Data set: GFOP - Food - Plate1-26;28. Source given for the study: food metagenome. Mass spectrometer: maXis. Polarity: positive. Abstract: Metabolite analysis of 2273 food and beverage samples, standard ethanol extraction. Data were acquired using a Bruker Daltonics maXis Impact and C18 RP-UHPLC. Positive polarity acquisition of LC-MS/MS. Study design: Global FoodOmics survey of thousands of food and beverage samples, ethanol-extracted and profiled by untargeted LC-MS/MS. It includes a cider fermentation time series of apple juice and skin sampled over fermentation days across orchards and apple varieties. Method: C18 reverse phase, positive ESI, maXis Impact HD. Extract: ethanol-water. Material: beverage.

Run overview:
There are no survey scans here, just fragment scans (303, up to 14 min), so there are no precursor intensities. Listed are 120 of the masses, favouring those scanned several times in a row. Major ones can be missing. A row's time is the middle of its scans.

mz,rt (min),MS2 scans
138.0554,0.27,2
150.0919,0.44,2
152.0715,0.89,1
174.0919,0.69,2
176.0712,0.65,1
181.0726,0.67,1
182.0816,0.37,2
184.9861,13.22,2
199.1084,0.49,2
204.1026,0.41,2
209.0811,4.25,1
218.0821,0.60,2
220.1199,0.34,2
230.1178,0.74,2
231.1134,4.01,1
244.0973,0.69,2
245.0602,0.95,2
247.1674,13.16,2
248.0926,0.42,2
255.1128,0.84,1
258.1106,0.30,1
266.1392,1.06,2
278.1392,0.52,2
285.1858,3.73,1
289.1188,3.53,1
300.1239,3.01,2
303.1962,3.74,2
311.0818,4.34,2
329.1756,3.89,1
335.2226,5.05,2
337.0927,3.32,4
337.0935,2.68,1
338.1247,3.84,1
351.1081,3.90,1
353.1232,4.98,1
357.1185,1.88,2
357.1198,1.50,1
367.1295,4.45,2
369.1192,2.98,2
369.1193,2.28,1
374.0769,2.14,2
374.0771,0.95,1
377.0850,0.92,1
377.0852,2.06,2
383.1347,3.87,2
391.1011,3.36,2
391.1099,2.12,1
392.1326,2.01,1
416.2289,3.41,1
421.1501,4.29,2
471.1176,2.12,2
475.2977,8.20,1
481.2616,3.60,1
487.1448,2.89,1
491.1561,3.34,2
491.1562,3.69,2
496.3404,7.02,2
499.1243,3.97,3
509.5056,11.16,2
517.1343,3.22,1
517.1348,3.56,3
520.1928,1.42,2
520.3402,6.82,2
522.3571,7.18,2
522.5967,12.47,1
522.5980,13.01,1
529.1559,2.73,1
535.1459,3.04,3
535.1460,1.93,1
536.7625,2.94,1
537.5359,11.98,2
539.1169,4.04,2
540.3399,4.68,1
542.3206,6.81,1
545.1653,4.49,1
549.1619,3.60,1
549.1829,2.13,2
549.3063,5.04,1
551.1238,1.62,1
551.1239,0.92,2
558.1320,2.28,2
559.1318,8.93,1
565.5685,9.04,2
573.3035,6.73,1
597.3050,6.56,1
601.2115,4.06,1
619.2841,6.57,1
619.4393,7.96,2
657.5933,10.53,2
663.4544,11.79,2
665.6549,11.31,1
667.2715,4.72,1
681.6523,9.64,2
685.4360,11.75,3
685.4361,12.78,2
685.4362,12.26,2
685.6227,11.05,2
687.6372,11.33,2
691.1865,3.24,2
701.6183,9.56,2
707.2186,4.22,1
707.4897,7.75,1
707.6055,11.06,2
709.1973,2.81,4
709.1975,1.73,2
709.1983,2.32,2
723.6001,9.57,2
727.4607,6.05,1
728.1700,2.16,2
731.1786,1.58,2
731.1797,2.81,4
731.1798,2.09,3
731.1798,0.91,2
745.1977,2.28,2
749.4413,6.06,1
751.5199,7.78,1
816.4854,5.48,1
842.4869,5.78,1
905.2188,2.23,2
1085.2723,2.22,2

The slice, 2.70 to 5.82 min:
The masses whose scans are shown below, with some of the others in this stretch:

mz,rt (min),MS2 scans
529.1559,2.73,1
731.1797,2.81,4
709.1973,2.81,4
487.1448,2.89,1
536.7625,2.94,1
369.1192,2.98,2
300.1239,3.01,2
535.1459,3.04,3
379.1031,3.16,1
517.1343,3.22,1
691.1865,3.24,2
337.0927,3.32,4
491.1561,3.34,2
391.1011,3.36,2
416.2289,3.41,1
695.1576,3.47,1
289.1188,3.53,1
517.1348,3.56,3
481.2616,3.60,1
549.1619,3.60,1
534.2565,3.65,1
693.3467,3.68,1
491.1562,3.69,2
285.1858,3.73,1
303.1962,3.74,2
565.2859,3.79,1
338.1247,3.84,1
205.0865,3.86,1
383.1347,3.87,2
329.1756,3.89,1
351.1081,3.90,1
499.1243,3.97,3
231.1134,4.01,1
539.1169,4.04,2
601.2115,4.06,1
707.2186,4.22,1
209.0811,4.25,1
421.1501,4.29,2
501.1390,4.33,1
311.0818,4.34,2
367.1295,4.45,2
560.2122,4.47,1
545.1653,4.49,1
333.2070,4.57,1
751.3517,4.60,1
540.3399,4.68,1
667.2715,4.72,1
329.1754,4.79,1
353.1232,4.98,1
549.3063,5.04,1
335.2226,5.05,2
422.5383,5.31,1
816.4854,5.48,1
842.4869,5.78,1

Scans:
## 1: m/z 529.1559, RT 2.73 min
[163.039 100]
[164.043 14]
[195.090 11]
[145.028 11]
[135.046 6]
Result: Ion formula probably C23H29O14+.
Fragment ions: 145.028 C9H5O2+

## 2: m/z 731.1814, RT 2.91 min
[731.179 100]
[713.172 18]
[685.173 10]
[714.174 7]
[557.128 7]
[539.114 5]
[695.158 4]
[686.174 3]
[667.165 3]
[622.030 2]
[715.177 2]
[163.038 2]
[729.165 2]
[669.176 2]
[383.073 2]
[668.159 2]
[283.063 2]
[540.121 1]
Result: Likely formula C32H36O18 ([M+Na]+, ion C32H36NaO18+).
Fragment ions: 731.179 C32H36NaO18+ precursor; 713.172 C32H34NaO17+; 667.165 C31H32NaO15+; 557.128 C25H26NaO13+; 283.063 C16H11O5+
Structure candidates for C32H36O18 [M+Na]+, most likely first: O=C(OC1CC(O)(C(=O)O)CC(O)C1O)C1C(C(=O)OC2CC(O)(C(=O)O)CC(O)C2O)C(c2ccc(O)c(O)c2)C1c1ccc(O)c(O)c1 (0.48); not listed (0.52)

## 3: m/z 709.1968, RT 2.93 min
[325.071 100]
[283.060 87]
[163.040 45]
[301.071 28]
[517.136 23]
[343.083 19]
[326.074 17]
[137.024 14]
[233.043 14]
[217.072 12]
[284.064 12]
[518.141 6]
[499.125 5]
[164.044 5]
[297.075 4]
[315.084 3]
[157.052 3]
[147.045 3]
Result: Comes out with scan 2, and the two masses fit one molecule, C32H36O18, as [M+Na]+ there and [M+H]+ here. The ion is then C32H37O18+.
Fragment ions: 517.136 C25H25O12+; 499.125 C25H23O11+; 343.083 C18H15O7+; 325.071 C18H13O6+; 301.071 C16H13O6+; 283.060 C16H11O5+; 217.072 C9H13O6+; 137.024 C7H5O3+

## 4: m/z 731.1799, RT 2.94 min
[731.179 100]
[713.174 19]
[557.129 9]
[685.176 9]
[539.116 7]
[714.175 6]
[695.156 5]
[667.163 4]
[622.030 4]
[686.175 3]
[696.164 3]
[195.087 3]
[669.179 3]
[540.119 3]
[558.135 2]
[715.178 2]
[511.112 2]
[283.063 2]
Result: Likely formula C32H36O18 ([M+Na]+, ion C32H36NaO18+).
Fragment ions: 731.179 C32H36NaO18+ precursor; 713.174 C32H34NaO17+; 685.176 C31H34NaO16+; 669.179 C31H34NaO15+; 667.163 C31H32NaO15+; 539.116 C25H24NaO12+; 511.112 C22H23O14+; 283.063 C16H11O5+; 195.087 C7H15O6+
Structure candidates for C32H36O18 [M+Na]+, most likely first: O=C(OC1CC(O)(C(=O)O)CC(O)C1O)C1C(C(=O)OC2CC(O)(C(=O)O)CC(O)C2O)C(c2ccc(O)c(O)c2)C1c1ccc(O)c(O)c1 (0.48); not listed (0.52)

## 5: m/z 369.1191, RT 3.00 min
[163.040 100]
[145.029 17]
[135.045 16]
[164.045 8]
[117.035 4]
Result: Likely formula C17H20O9 ([M+H]+, ion C17H21O9+). Class: Cinnamic acids and derivatives.
Fragment ions: 145.029 C9H5O2+; 135.045 C8H7O2+

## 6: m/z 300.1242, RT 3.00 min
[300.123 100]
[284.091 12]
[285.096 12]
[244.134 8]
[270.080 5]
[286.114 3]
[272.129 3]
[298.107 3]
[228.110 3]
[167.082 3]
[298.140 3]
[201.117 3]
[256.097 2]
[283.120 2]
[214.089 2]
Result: The ion is C17H18NO4+. A better scan would help confirm this.

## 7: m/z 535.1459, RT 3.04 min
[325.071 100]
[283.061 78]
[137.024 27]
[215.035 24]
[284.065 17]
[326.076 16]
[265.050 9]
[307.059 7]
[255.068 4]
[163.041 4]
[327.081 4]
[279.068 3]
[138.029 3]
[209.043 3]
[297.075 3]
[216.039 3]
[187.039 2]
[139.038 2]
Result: Ion formula probably C25H27O13+.
Fragment ions: 325.071 C18H13O6+; 283.061 C16H11O5+; 265.050 C16H9O4+; 215.035 C12H7O4+; 137.024 C7H5O3+

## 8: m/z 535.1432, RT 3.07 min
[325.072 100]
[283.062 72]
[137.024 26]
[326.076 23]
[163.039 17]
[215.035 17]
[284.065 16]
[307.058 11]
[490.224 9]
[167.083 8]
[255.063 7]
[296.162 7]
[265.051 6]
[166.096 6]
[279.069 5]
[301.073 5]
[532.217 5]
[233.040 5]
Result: Ion formula probably C25H27O13+.
Fragment ions: 325.072 C18H13O6+; 301.073 C16H13O6+; 283.062 C16H11O5+; 265.051 C16H9O4+; 215.035 C12H7O4+; 137.024 C7H5O3+

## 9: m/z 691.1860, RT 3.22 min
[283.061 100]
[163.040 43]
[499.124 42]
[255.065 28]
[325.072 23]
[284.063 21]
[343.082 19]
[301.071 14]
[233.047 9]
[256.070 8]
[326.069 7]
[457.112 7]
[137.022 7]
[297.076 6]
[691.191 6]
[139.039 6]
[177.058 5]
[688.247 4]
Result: Ion formula probably C32H35O17+.
Fragment ions: 691.191 C32H35O17+ precursor; 499.124 C25H23O11+; 343.082 C18H15O7+; 325.072 C18H13O6+; 301.071 C16H13O6+; 297.076 C17H13O5+; 283.061 C16H11O5+; 255.065 C15H11O4+; 233.047 C12H9O5+; 139.039 C7H7O3+

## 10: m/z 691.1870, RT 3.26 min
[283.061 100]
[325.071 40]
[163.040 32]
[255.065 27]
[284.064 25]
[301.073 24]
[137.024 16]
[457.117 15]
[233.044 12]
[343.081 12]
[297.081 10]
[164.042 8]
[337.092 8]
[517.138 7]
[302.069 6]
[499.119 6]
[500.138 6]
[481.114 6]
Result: Ion formula probably C32H35O17+.
Fragment ions: 517.138 C25H25O12+; 481.114 C25H21O10+; 457.117 C23H21O10+; 343.081 C18H15O7+; 337.092 C16H17O8+; 325.071 C18H13O6+; 301.073 C16H13O6+; 283.061 C16H11O5+; 233.044 C12H9O5+; 137.024 C7H5O3+

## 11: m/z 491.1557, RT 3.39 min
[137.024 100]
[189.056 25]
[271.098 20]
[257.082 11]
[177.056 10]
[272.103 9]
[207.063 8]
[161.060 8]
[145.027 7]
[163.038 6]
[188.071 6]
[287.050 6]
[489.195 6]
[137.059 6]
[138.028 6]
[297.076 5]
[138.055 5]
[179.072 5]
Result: Ion formula probably C23H24N4NaO7+. Another ion of the same compound would help confirm this.
Fragment ions: 189.056 C11H9O3+; 188.071 C11H10NO2+; 179.072 C10H11O3+; 177.056 C11H8NNa+•; 161.060 C10H9O2+; 145.027 C7H6NaO2+; 138.055 C7H8NO2+; 137.024 C7H5O3+

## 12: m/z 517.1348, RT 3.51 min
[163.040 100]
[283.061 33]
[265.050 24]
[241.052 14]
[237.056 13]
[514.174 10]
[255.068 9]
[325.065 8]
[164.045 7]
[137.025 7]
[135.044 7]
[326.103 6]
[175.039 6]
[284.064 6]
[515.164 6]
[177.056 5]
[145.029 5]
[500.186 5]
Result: Likely formula C25H24O12 ([M+H]+, ion C25H25O12+).
Fragment ions: 283.061 C16H11O5+; 265.050 C16H9O4+; 255.068 C15H11O4+; 241.052 C14H9O4+; 237.056 C15H9O3+; 177.056 C10H9O3+; 145.029 C9H5O2+; 135.044 C8H7O2+
Structure candidates for C25H24O12 [M+H]+, most likely first: O=C(C=Cc1ccc2c(c1)OC(=O)CC(c1ccc(O)c(O)c1)O2)OC1CC(O)(C(=O)O)CC(O)C1O (in silico) (0.08); Cynarin, O=C(C=Cc1ccc(O)c(O)c1)OC1CC(OC(=O)C=Cc2ccc(O)c(O)c2)(C(=O)O)CC(O)C1O (0.07); 3,4-di-O-caffeoylquinic acid, O=C(C=Cc1ccc(O)c(O)c1)OC1CC(O)(C(=O)O)CC(O)C1OC(=O)C=Cc1ccc(O)c(O)c1 (0.06); Isochlorogenic acid A, O=C(C=Cc1ccc(O)c(O)c1)OC1CC(O)(C(=O)O)CC(OC(=O)C=Cc2ccc(O)c(O)c2)C1O (0.05); not listed (0.74)

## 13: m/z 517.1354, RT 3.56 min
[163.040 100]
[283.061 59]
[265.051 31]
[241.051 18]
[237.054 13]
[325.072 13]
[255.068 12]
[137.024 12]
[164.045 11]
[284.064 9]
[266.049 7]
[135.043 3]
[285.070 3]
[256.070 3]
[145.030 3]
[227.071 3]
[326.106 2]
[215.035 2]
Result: Likely formula C25H24O12 ([M+H]+, ion C25H25O12+).
Fragment ions: 325.072 C18H13O6+; 283.061 C16H11O5+; 265.051 C16H9O4+; 255.068 C15H11O4+; 241.051 C14H9O4+; 137.024 C7H5O3+
Structure candidates for C25H24O12 [M+H]+, most likely first: O=C(C=Cc1ccc2c(c1)OC(=O)CC(c1ccc(O)c(O)c1)O2)OC1CC(O)(C(=O)O)CC(O)C1O (in silico) (0.08); Cynarin, O=C(C=Cc1ccc(O)c(O)c1)OC1CC(OC(=O)C=Cc2ccc(O)c(O)c2)(C(=O)O)CC(O)C1O (0.07); 3,4-di-O-caffeoylquinic acid, O=C(C=Cc1ccc(O)c(O)c1)OC1CC(O)(C(=O)O)CC(O)C1OC(=O)C=Cc1ccc(O)c(O)c1 (0.06); Isochlorogenic acid A, O=C(C=Cc1ccc(O)c(O)c1)OC1CC(O)(C(=O)O)CC(OC(=O)C=Cc2ccc(O)c(O)c2)C1O (0.05); not listed (0.74)

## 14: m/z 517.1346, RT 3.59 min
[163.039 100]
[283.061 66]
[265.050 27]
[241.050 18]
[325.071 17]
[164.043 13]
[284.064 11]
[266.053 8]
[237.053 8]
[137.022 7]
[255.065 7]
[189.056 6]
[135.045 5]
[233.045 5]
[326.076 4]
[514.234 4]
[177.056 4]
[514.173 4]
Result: Likely formula C25H24O12 ([M+H]+, ion C25H25O12+).
Fragment ions: 325.071 C18H13O6+; 283.061 C16H11O5+; 265.050 C16H9O4+; 255.065 C15H11O4+; 241.050 C14H9O4+; 233.045 C12H9O5+; 189.056 C11H9O3+; 135.045 C8H7O2+
Structure candidates for C25H24O12 [M+H]+, most likely first: O=C(C=Cc1ccc2c(c1)OC(=O)CC(c1ccc(O)c(O)c1)O2)OC1CC(O)(C(=O)O)CC(O)C1O (in silico) (0.08); Cynarin, O=C(C=Cc1ccc(O)c(O)c1)OC1CC(OC(=O)C=Cc2ccc(O)c(O)c2)(C(=O)O)CC(O)C1O (0.07); 3,4-di-O-caffeoylquinic acid, O=C(C=Cc1ccc(O)c(O)c1)OC1CC(O)(C(=O)O)CC(O)C1OC(=O)C=Cc1ccc(O)c(O)c1 (0.06); Isochlorogenic acid A, O=C(C=Cc1ccc(O)c(O)c1)OC1CC(O)(C(=O)O)CC(OC(=O)C=Cc2ccc(O)c(O)c2)C1O (0.05); not listed (0.74)

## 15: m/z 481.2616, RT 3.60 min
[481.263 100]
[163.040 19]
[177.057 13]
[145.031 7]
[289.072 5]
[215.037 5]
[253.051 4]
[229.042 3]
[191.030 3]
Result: Ion formula probably C20H42NaO11+. Another ion of the same compound would help confirm this.

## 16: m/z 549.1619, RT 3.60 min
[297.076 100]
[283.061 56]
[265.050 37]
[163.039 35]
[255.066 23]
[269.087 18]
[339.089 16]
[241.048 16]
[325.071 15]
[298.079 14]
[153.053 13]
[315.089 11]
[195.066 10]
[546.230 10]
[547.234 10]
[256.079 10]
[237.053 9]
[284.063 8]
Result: Ion formula probably C26H29O13+.
Fragment ions: 339.089 C19H15O6+; 325.071 C18H13O6+; 315.089 C17H15O6+; 297.076 C17H13O5+; 283.061 C16H11O5+; 269.087 C9H17O9+; 265.050 C16H9O4+; 255.066 C15H11O4+; 195.066 C10H11O4+

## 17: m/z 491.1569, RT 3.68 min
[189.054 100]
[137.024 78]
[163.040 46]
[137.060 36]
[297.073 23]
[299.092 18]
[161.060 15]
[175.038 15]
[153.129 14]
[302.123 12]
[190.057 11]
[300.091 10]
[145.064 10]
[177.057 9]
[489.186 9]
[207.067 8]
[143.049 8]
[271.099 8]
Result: The ion is C24H27O11+.
Fragment ions: 299.092 C17H15O5+; 271.099 C16H15O4+; 207.067 C11H11O4+; 161.060 C10H9O2+; 153.129 C10H17O+; 143.049 C10H7O+; 137.060 C8H9O2+; 137.024 C7H5O3+

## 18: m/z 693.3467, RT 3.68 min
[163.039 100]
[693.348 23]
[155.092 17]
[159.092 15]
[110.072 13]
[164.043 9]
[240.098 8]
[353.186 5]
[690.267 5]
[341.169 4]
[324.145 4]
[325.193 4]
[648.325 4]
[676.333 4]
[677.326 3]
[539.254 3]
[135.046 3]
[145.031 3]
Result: Likely formula C33H44N10O7 ([M+H]+, ion C33H45N10O7+). Class: Polypeptides.
Fragment ions: 693.348 C33H45N10O7+ precursor; 648.325 C32H42N9O6+; 341.169 C12H21N8O4+; 325.193 C20H25N2O2+; 324.145 C16H22NO6+; 240.098 C10H14N3O4+; 159.092 C10H11N2+; 110.072 C5H8N3+

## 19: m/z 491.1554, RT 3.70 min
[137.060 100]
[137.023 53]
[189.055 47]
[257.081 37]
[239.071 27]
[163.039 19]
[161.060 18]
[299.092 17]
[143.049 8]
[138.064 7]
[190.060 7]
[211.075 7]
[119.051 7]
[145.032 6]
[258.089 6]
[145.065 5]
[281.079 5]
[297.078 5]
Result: Ion formula probably C24H27O11+. A better scan would help confirm this.
Fragment ions: 299.092 C17H15O5+; 297.078 C17H13O5+; 257.081 C15H13O4+; 239.071 C15H11O3+; 189.055 C11H9O3+; 161.060 C10H9O2+; 145.065 C10H9O+; 143.049 C10H7O+; 137.060 C8H9O2+; 137.023 C7H5O3+; 119.051 C8H7O+

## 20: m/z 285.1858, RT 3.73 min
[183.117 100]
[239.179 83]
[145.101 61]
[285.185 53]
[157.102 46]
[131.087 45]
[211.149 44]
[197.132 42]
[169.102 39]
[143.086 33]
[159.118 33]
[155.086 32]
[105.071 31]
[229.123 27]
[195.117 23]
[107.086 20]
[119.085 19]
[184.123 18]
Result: The ion is C19H25O2+.
Fragment ions: 285.185 C19H25O2+ precursor; 239.179 C18H23+; 229.123 C15H17O2+; 211.149 C16H19+; 183.117 C14H15+; 169.102 C13H13+; 159.118 C12H15+; 157.102 C12H13+; 155.086 C12H11+; 145.101 C11H13+; 143.086 C11H11+; 131.087 C10H11+; 119.085 C9H11+; 107.086 C8H11+; 105.071 C8H9+

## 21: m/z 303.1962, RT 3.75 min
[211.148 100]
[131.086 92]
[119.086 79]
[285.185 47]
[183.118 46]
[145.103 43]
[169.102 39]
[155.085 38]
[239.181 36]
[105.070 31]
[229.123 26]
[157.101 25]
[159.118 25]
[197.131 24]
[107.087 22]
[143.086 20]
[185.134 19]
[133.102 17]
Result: The ion is C19H27O3+.
Fragment ions: 285.185 C19H25O2+; 239.181 C18H23+; 229.123 C15H17O2+; 211.148 C16H19+; 185.134 C14H17+; 183.118 C14H15+; 169.102 C13H13+; 159.118 C12H15+; 157.101 C12H13+; 155.085 C12H11+; 145.103 C11H13+; 143.086 C11H11+; 133.102 C10H13+; 131.086 C10H11+; 119.086 C9H11+; 105.070 C8H9+

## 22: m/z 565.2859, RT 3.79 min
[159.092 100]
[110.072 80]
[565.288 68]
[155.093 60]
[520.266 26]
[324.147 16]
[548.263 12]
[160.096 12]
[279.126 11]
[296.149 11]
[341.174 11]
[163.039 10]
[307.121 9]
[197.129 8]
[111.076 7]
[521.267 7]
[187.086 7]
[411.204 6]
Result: Likely formula C28H36N8O5 ([M+H]+, ion C28H37N8O5+). Class: Polypeptides.
Fragment ions: 565.288 C28H37N8O5+ precursor; 548.263 C28H34N7O5+; 411.204 C22H27N4O4+; 341.174 C17H21N6O2+; 324.147 C17H18N5O2+; 307.121 C17H15N4O2+; 296.149 C11H18N7O3+; 197.129 C10H17N2O2+; 159.092 C10H11N2+; 155.093 C6H11N4O+; 110.072 C5H8N3+
Structure candidates for C28H36N8O5 [M+H]+, most likely first: CC(C)CC(NC(=O)C1CCC(=O)N1)C(=O)NC(Cc1c[nH]c2ccccc12)C(=O)NC(Cc1cnc[nH]1)C(N)=O (in silico) (0.12); CCC(C)C(NC(=O)C1CCC(=O)N1)C(=O)NC(Cc1c[nH]c2ccccc12)C(=O)NC(Cc1cnc[nH]1)C(N)=O (in silico) (0.06); not listed (0.82)

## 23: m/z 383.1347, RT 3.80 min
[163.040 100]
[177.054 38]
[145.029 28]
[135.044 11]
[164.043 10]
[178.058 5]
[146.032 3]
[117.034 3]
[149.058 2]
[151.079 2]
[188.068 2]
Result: Likely formula C18H22O9 ([M+H]+, ion C18H23O9+).
Fragment ions: 145.029 C9H5O2+; 135.044 C8H7O2+
Structure candidates for C18H22O9 [M+H]+, most likely first: Ethyl chlorogenate, CCOC(=O)C1(O)CC(O)C(O)C(OC(=O)C=Cc2ccc(O)c(O)c2)C1 (0.44); Ethyl 4-O-caffeoylquinate, CCOC(=O)C1(O)CC(O)C(OC(=O)C=Cc2ccc(O)c(O)c2)C(O)C1 (0.06); COC(=O)C1(O)CC(O)C(OC(=O)C=Cc2ccc(O)c(OC)c2)C(O)C1 (0.03); not listed (0.47)

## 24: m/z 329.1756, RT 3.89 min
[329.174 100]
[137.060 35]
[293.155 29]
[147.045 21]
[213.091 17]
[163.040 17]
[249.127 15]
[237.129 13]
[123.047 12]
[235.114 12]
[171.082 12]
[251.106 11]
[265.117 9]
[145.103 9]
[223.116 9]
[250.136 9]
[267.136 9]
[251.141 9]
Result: Ion formula probably C20H25O4+. The call may need more than this one scan.

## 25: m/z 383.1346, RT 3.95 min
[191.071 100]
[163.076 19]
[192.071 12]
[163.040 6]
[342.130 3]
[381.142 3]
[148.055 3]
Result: Ion formula probably C18H23O9+.
Fragment ions: 191.071 C11H11O3+; 163.076 C10H11O2+
Structure candidates for C18H22O9 [M+H]+, most likely first: COc1ccc(C=CC(=O)OC2CC(O)(C(=O)O)CC(O)C2O)cc1OC (in silico) (0.09); COc1ccc(C=CC(=O)OC2C(O)CC(O)(C(=O)O)CC2O)cc1OC (in silico) (0.05); not listed (0.86)

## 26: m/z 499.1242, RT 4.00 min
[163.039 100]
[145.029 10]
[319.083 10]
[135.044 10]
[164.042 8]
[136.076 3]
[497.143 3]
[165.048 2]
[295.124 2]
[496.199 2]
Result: Tentatively Isochlorogenic acid A, O=C(C=Cc1ccc(O)c(O)c1)OC1CC(O)(C(=O)O)CC(OC(=O)C=Cc2ccc(O)c(O)c2)C1O (C25H24O12, [M+H-H2O]+).
Fragment ions: 319.083 C16H15O7+; 145.029 C9H5O2+; 135.044 C8H7O2+
Structure candidates, most likely first: Isochlorogenic acid A, O=C(C=Cc1ccc(O)c(O)c1)OC1CC(O)(C(=O)O)CC(OC(=O)C=Cc2ccc(O)c(O)c2)C1O as [M+H-H2O]+ (0.64); 3,4-di-O-caffeoylquinic acid, O=C(C=Cc1ccc(O)c(O)c1)OC1CC(O)(C(=O)O)CC(O)C1OC(=O)C=Cc1ccc(O)c(O)c1 as [M+H-H2O]+ (0.06); Cynarin, O=C(C=Cc1ccc(O)c(O)c1)OC1CC(OC(=O)C=Cc2ccc(O)c(O)c2)(C(=O)O)CC(O)C1O as [M+H-H2O]+ (0.06); 3,4-Dicaffeoyl-1,5-quinolactone, O=C(C=Cc1ccc(O)c(O)c1)OC1CC2(O)CC(OC2=O)C1OC(=O)C=Cc1ccc(O)c(O)c1 as [M+H]+ (0.05); not listed (0.19)

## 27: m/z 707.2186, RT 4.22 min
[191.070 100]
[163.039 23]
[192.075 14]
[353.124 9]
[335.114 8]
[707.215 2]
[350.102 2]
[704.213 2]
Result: The ion is C33H39O17+.
Fragment ions: 353.124 C17H21O8+; 335.114 C17H19O7+; 191.070 C11H11O3+

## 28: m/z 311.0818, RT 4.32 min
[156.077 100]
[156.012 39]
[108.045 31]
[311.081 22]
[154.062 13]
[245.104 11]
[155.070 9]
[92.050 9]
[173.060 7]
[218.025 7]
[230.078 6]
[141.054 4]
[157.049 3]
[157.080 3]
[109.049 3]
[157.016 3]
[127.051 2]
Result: [M+H]+ of C12H14N4O4S, probably Sulfadimethoxine, COc1cc(NS(=O)(=O)c2ccc(N)cc2)nc(OC)n1. Class: Benzene and substituted derivatives.
Fragment ions: 311.081 C12H15N4O4S+ precursor; 245.104 C12H13N4O2+; 218.025 C6H8N3O4S+ (piece *S(=O)(=O)Nc1cc(OC)nc(OC)n1); 156.077 C6H10N3O2+ (piece *Nc1cc(OC)nc(OC)n1); 156.012 C6H6NO2S+ (piece *S(=O)(=O)c1ccc(N)cc1); 155.070 C8H11O3+; 154.062 C6H8N3O2+ (piece *Nc1cc(OC)nc(OC)n1); 108.045 C6H6NO+; 92.050 C6H6N+ (piece *c1ccc(N)cc1)
Structure candidates for C12H14N4O4S [M+H]+, most likely first: Sulfadimethoxine, COc1cc(NS(=O)(=O)c2ccc(N)cc2)nc(OC)n1 (0.79); sulphamoprine, COc1cc(OC)nc(NS(=O)(=O)c2ccc(N)cc2)n1 (0.09); Sulfadoxine, COc1ncnc(NS(=O)(=O)c2ccc(N)cc2)c1OC (0.05); not listed (0.07)

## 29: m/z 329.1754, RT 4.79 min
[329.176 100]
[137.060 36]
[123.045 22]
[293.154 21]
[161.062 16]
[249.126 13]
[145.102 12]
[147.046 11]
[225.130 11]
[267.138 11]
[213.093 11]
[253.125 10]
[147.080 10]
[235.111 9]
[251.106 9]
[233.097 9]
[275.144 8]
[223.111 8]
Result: Likely formula C20H24O4 ([M+H]+, ion C20H25O4+).
Fragment ions: 329.176 C20H25O4+ precursor; 293.154 C20H21O2+; 275.144 C20H19O+; 267.138 C18H19O2+; 253.125 C17H17O2+; 233.097 C17H13O+; 213.093 C14H13O2+; 147.080 C10H11O+; 147.046 C9H7O2+; 145.102 C11H13+; 137.060 C8H9O2+; 123.045 C7H7O2+

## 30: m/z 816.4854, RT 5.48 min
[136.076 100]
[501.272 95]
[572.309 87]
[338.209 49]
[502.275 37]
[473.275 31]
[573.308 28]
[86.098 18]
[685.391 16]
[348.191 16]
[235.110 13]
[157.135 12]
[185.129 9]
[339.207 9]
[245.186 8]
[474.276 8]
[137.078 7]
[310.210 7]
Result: Likely formula C41H65N7O10 ([M+H]+, ion C41H66N7O10+).
Fragment ions: 339.207 C21H27N2O2+; 310.210 C11H28N5O5+; 235.110 C12H15N2O3+; 185.129 C9H17N2O2+; 157.135 C8H17N2O+; 136.076 C8H10NO+; 86.098 C5H12N+

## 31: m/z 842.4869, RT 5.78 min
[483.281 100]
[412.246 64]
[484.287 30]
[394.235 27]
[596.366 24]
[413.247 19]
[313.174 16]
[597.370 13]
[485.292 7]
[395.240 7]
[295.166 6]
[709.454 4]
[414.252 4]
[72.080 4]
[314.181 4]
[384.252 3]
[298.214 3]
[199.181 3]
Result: Ion formula probably C39H68N7O13+.
Fragment ions: 597.370 C26H53N4O11+; 313.174 C10H25N4O7+; 295.166 C15H23N2O4+

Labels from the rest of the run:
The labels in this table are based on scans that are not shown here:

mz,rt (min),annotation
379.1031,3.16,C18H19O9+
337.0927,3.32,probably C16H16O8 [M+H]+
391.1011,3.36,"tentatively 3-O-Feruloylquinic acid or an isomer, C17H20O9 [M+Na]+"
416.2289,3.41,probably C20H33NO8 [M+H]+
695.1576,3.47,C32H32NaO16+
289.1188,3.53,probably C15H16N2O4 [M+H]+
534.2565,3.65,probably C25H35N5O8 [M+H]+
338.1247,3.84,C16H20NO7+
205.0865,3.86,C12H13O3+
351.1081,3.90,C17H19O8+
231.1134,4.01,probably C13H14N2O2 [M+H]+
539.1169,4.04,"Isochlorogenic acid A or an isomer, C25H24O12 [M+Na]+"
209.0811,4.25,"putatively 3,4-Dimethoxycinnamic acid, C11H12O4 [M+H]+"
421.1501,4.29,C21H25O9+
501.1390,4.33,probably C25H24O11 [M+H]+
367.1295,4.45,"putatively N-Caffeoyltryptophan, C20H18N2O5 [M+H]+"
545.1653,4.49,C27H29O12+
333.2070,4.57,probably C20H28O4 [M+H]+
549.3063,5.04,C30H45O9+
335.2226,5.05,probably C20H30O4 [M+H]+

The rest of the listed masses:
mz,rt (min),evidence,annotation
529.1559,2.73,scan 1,tentatively C23H29O14+
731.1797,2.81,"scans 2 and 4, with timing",probably [M+Na]+ of the molecule that gives 709.1973 (C32H36O18)
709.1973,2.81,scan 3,probably C32H36O18 [M+H]+
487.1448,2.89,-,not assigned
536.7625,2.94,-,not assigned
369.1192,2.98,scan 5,probably C17H20O9 [M+H]+
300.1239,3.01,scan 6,probably C17H18NO4+
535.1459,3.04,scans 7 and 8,tentatively C25H27O13+
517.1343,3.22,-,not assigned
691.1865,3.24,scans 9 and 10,tentatively C32H35O17+
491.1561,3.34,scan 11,tentatively C23H24N4NaO7+
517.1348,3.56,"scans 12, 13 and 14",probably C25H24O12 [M+H]+
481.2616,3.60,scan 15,tentatively C20H42NaO11+
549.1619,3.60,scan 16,tentatively C26H29O13+
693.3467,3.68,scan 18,probably C33H44N10O7 [M+H]+
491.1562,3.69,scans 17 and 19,C24H27O11+
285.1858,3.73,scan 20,C19H25O2+
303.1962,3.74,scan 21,C19H27O3+
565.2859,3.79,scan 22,probably C28H36N8O5 [M+H]+
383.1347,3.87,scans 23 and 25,probably C18H22O9 [M+H]+
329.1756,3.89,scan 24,tentatively C20H25O4+
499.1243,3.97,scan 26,"tentatively Isochlorogenic acid A, C25H24O12 [M+H-H2O]+"
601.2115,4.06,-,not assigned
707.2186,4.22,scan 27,C33H39O17+
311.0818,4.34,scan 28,"likely Sulfadimethoxine, C12H14N4O4S [M+H]+, often an added standard"
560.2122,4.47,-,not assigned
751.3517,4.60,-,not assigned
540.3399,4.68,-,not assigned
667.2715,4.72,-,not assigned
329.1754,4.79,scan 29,probably C20H24O4 [M+H]+
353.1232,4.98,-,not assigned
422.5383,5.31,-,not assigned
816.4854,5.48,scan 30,probably C41H65N7O10 [M+H]+
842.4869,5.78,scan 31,tentatively C39H68N7O13+

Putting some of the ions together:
- At 2.81 min, 2 masses probably come from one molecule, C32H36O18: 709.1973 [M+H]+ and 731.1797 [M+Na]+.